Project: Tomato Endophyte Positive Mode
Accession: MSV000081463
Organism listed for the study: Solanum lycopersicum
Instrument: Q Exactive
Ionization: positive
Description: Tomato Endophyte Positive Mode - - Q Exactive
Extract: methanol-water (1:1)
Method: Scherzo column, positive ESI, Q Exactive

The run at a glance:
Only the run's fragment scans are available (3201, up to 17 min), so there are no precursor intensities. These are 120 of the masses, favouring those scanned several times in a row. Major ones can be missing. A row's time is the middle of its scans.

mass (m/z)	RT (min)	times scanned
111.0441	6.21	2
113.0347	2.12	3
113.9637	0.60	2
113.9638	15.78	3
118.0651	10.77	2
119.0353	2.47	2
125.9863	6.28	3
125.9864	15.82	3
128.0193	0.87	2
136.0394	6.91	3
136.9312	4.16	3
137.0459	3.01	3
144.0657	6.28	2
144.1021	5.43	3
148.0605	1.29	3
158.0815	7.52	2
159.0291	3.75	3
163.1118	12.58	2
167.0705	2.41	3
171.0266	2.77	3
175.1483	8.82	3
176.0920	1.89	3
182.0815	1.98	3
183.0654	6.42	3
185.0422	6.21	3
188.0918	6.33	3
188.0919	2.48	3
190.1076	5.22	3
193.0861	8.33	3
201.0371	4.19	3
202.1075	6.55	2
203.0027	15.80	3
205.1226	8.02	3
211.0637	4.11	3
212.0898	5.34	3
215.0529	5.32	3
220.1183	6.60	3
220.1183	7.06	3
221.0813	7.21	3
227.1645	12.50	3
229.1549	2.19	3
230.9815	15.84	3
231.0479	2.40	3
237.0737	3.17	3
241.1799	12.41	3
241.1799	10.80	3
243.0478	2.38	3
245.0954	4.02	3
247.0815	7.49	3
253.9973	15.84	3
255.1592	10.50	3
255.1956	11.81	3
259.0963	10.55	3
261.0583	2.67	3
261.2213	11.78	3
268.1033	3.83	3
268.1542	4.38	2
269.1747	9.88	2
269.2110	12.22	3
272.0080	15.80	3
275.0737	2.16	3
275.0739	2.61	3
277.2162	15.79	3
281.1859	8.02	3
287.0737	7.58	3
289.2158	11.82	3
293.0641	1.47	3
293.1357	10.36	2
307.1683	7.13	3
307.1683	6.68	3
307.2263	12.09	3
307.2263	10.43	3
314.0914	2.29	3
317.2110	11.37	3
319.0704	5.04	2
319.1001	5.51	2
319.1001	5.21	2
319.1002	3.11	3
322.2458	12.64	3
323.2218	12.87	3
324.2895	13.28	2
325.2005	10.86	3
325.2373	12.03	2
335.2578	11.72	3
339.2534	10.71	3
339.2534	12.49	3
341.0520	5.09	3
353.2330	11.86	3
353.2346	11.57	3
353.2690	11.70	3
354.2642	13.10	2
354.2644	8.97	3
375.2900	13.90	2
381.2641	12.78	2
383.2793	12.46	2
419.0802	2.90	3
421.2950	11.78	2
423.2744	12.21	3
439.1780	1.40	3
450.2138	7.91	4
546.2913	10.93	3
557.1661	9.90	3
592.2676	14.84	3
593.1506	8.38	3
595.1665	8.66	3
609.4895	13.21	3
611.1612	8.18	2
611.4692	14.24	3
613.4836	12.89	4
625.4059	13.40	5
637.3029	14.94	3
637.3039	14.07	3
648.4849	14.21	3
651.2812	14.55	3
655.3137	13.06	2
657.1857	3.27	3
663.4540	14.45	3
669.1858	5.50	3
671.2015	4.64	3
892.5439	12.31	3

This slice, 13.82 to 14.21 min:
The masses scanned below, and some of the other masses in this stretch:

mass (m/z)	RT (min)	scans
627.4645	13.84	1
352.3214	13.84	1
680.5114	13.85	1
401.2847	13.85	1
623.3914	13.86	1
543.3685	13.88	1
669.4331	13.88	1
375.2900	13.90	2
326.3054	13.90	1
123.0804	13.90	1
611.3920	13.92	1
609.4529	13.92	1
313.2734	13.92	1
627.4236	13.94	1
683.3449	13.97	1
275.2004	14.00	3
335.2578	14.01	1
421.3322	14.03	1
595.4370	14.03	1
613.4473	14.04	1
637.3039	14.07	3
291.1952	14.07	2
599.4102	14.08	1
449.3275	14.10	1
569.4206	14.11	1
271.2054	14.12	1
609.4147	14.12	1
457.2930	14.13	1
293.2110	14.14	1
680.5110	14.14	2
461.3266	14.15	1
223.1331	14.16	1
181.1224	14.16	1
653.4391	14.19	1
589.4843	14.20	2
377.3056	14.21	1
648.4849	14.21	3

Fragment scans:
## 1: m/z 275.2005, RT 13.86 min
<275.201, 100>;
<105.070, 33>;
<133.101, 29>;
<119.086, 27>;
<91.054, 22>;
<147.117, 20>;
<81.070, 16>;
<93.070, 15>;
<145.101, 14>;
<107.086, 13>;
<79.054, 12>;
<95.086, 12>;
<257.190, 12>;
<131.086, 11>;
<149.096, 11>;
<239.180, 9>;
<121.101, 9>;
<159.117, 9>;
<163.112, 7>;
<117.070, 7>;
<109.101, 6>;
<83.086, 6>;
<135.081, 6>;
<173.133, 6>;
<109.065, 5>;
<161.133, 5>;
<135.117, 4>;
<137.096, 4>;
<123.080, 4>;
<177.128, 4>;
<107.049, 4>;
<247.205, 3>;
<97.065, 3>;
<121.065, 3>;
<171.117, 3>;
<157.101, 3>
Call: Ion formula C18H27O2+; adduct and structure open. Estimated probability 1.00. Likely class: Fatty Acyls. May be an in-source fragment.

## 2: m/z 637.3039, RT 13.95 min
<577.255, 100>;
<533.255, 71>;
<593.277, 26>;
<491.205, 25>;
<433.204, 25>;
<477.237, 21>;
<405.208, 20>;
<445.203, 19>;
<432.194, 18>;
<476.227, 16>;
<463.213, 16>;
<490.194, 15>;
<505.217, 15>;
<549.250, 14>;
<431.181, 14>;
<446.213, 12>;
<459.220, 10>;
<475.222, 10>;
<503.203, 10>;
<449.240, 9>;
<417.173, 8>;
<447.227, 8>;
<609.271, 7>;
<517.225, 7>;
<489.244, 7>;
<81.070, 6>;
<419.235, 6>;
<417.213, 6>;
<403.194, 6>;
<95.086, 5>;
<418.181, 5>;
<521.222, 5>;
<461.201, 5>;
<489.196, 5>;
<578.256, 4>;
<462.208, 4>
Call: Low-mass fragments fit 95.086 C7H11+, 81.070 C6H9+.

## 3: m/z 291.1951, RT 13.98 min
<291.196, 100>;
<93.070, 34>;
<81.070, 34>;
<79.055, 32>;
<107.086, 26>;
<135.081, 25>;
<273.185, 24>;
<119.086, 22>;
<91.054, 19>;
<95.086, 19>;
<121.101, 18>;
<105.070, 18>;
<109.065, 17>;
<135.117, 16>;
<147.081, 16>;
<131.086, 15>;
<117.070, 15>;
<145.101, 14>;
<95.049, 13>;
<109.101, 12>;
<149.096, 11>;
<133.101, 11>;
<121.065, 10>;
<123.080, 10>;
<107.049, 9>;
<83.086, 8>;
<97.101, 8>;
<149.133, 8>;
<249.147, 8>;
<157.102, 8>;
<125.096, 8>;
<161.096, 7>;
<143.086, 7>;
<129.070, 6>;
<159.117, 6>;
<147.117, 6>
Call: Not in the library, but it fragments like 8-[3-oxo-2-[(E)-pent-2-enyl]cyclopenten-1-yl]octanoic acid (CCC=CCC1=C(CCCCCCCC(=O)O)CCC1=O) offset by -2.0157 = -H2. That gives C18H26O3 ([M+H]+). Suggests two fewer hydrogens (one more ring or double bond). The formula is firmer than the structure.

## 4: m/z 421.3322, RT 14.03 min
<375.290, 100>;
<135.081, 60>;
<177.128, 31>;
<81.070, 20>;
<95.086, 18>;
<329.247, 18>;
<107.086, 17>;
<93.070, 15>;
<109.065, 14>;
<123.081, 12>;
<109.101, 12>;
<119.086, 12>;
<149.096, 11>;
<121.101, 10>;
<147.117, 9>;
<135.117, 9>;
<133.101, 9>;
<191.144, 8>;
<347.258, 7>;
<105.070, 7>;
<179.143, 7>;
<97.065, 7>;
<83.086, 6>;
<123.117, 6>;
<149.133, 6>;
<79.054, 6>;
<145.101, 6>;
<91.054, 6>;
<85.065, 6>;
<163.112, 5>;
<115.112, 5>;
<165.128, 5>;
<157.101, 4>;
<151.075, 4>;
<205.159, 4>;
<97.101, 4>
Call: Precursor loses C2H6O to 375.290. Low-mass fragments fit 135.081 C9H11O+, 107.086 C8H11+, 95.086 C7H11+, 93.070 C7H9+, 81.070 C6H9+. Tentative formulas, best first: C26H45O4+, score 0.88.

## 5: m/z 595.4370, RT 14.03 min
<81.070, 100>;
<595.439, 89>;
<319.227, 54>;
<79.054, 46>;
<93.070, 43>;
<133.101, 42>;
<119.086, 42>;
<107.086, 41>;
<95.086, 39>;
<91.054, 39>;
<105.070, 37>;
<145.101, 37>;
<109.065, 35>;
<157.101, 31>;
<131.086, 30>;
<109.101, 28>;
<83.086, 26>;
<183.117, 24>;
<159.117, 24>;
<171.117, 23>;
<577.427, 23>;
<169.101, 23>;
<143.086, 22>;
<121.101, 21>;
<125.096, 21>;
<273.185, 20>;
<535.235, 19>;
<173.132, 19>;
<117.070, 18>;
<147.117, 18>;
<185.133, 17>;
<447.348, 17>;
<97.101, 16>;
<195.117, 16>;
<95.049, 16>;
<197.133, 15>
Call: Precursor loses H2O to 577.427. Low-mass fragments fit 133.101 C10H13+, 119.086 C9H11+, 93.070 C7H9+, 81.070 C6H9+, 79.054 C6H7+. Tentative formulas, best first: C38H59O5+, score 0.89.

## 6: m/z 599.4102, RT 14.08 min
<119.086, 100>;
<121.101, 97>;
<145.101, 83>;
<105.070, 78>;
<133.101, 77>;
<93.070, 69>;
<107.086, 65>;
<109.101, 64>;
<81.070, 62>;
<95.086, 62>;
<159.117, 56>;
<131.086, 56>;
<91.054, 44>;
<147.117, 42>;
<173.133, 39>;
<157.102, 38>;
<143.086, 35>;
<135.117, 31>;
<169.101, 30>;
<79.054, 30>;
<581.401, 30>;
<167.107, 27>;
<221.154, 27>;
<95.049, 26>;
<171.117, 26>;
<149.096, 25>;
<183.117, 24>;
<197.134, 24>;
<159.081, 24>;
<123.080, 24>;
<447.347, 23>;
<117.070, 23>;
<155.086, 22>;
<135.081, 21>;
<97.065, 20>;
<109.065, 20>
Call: Ion formula C40H55O4+; adduct and structure open. Estimated probability 0.94. Likely class: Prenol lipids.

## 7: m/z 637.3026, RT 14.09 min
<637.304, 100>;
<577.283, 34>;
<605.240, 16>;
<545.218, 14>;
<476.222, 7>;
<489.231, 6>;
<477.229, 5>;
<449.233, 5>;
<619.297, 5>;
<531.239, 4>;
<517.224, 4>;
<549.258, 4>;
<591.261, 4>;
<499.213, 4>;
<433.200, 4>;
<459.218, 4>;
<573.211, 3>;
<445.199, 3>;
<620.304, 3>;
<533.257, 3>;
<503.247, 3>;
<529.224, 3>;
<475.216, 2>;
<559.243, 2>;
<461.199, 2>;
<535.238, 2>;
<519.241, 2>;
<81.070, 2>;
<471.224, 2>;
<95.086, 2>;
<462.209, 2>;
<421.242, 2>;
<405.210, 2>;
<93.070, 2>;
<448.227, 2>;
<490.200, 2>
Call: Precursor loses C2H6O to 591.261, C2H4O2 to 577.283. Low-mass fragments fit 95.086 C7H11+, 81.070 C6H9+.

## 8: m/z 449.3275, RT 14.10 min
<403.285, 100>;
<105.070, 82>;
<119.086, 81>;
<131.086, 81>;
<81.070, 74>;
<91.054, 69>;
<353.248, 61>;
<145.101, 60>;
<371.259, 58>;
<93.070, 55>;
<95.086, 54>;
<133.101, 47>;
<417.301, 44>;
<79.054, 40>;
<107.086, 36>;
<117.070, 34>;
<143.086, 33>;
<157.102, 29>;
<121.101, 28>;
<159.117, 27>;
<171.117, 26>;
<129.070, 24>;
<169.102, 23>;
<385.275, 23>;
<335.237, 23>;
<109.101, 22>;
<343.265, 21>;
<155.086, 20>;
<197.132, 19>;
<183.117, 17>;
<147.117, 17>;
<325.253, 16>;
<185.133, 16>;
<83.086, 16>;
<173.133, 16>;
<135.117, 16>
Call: Precursor loses CH4O to 417.301, C2H6O to 403.285. Low-mass fragments fit 131.086 C10H11+, 119.086 C9H11+, 105.070 C8H9+, 91.054 C7H7+, 81.070 C6H9+. Possible markers: 91.054 (benzyl or tropylium). Tentative formulas, best first: C27H45O5+, score 0.84; C28H41N4O+, score 0.16.

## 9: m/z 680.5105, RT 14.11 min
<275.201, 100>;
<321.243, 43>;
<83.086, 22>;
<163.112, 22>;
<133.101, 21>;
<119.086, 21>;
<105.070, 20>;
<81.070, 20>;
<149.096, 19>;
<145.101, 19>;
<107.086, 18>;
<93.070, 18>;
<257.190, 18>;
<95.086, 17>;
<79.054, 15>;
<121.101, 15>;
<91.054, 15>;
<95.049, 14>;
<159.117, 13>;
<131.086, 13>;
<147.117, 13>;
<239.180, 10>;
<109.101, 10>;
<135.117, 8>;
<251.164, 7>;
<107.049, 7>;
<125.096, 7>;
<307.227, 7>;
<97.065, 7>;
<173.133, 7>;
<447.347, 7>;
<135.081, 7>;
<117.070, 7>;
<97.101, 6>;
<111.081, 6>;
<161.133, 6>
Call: Best ion formula, uncertain: C39H70NO8+. Another ion of the same compound would help confirm this. Estimated probability 0.61.

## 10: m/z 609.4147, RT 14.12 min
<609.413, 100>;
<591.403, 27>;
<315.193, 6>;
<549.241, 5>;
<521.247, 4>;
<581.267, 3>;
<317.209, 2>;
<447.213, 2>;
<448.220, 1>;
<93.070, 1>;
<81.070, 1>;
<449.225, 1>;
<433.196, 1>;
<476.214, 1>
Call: Likely formula C36H58O6 ([M+Na]+, ion C36H58NaO6+). Estimated probability 0.80.

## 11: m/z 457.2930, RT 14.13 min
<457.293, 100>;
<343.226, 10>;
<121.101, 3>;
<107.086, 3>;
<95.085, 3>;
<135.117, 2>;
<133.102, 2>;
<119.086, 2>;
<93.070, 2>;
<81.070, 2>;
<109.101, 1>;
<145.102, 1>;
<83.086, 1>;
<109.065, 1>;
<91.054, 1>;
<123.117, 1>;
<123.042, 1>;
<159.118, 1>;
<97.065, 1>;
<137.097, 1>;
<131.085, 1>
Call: Low-mass fragments fit 135.117 C10H15+, 133.102 C10H13+, 119.086 C9H11+, 107.086 C8H11+, 95.085 C7H11+. Tentative formulas, best first: C28H41O5+, score 0.21.

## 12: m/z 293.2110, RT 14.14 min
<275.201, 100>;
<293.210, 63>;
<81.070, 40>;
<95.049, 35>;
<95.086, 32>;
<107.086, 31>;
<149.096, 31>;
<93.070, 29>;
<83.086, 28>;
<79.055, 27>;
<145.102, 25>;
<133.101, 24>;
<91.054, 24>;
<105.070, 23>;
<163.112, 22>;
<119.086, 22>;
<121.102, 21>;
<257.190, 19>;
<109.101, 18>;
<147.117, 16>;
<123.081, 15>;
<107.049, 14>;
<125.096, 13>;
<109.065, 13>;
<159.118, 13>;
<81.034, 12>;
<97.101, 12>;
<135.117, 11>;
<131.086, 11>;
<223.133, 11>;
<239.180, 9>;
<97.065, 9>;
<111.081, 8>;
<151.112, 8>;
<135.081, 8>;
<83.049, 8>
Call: Ion formula C18H29O3+; adduct and structure open. Estimated probability 0.99.

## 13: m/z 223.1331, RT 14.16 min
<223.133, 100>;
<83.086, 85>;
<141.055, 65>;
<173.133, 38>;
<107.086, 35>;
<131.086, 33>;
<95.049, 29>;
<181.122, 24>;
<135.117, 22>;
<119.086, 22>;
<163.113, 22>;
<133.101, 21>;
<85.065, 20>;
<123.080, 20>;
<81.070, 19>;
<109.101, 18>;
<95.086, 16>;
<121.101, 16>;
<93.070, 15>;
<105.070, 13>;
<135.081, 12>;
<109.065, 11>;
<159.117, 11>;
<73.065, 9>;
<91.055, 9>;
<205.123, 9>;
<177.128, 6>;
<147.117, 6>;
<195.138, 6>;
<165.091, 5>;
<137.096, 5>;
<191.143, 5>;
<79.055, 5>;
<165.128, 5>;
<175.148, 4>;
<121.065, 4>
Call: Ion formula C13H19O3+; adduct and structure open. Estimated probability 0.98.

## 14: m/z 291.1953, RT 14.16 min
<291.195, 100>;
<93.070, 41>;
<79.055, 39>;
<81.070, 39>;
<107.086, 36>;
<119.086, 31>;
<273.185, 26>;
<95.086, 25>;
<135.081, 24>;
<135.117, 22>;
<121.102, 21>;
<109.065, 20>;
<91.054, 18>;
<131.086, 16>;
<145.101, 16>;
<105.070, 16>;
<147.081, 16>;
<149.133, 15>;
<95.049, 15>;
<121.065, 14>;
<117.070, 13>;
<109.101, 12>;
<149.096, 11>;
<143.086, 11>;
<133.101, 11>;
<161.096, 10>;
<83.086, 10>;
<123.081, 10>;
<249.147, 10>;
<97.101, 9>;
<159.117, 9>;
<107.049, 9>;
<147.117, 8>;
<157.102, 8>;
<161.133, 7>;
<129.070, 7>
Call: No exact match. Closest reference: FA 18:4+1O, CCC=CCC1C(=O)C=CC1CCCCCCCC(=O)O ([M+H-H2O]+ 275.2006), shifted by +15.9949 (+O). That gives C18H27O3+. Most simply an extra oxygen (hydroxylated or oxidized form), position undetermined. The formula is firmer than the structure.

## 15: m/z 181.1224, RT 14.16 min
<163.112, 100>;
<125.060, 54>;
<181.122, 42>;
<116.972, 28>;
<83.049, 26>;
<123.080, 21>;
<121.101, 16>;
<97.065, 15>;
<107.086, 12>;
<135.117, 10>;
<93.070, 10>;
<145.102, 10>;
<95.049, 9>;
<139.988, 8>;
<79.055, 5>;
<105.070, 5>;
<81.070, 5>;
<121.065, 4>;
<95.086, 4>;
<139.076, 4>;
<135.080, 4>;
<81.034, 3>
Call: Ion formula C11H17O2+; adduct and structure open. Estimated probability 1.00.

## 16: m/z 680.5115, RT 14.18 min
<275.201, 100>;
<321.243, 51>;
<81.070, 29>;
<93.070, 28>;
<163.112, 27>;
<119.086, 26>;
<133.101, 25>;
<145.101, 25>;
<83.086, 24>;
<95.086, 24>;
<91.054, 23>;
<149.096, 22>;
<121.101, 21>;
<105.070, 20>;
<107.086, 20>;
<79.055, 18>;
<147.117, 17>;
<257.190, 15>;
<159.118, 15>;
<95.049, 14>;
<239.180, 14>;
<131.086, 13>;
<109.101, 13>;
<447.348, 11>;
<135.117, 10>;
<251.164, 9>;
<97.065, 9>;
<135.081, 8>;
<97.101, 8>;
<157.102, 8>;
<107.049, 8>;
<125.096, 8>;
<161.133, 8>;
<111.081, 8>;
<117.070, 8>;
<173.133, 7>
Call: Low-mass fragments fit 163.112 C11H15O+, 133.101 C10H13+, 119.086 C9H11+, 93.070 C7H9+, 81.070 C6H9+. Tentative formulas, best first: C39H70NO8+, score 0.47.

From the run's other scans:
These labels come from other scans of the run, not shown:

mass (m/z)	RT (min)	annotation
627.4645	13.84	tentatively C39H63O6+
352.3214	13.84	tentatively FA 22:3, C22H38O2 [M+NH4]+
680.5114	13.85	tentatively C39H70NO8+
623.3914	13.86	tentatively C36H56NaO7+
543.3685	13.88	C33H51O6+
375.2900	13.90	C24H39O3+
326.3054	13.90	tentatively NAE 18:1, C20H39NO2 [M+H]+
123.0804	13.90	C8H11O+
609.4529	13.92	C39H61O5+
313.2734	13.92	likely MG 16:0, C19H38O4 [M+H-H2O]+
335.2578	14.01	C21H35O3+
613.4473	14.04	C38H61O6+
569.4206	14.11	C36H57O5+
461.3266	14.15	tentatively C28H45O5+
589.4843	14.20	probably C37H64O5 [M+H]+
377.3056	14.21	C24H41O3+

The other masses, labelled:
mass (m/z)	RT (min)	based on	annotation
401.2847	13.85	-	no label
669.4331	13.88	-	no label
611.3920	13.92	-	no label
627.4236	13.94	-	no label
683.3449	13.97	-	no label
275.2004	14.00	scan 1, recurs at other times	C18H27O2+ (perhaps background, or a peak's tail)
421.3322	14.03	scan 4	no label
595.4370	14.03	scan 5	no label
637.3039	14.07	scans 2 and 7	no label
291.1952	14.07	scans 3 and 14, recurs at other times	probably C18H26O3 [M+H]+ (perhaps background, or a peak's tail)
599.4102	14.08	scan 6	C40H55O4+
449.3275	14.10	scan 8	no label
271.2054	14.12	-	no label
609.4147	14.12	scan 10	probably C36H58O6 [M+Na]+
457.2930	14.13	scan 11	no label
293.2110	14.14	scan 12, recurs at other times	C18H29O3+ (perhaps background, or a peak's tail)
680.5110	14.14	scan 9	tentatively C39H70NO8+
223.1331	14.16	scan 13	C13H19O3+
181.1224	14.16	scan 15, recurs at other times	C11H17O2+ (perhaps background, or a peak's tail)
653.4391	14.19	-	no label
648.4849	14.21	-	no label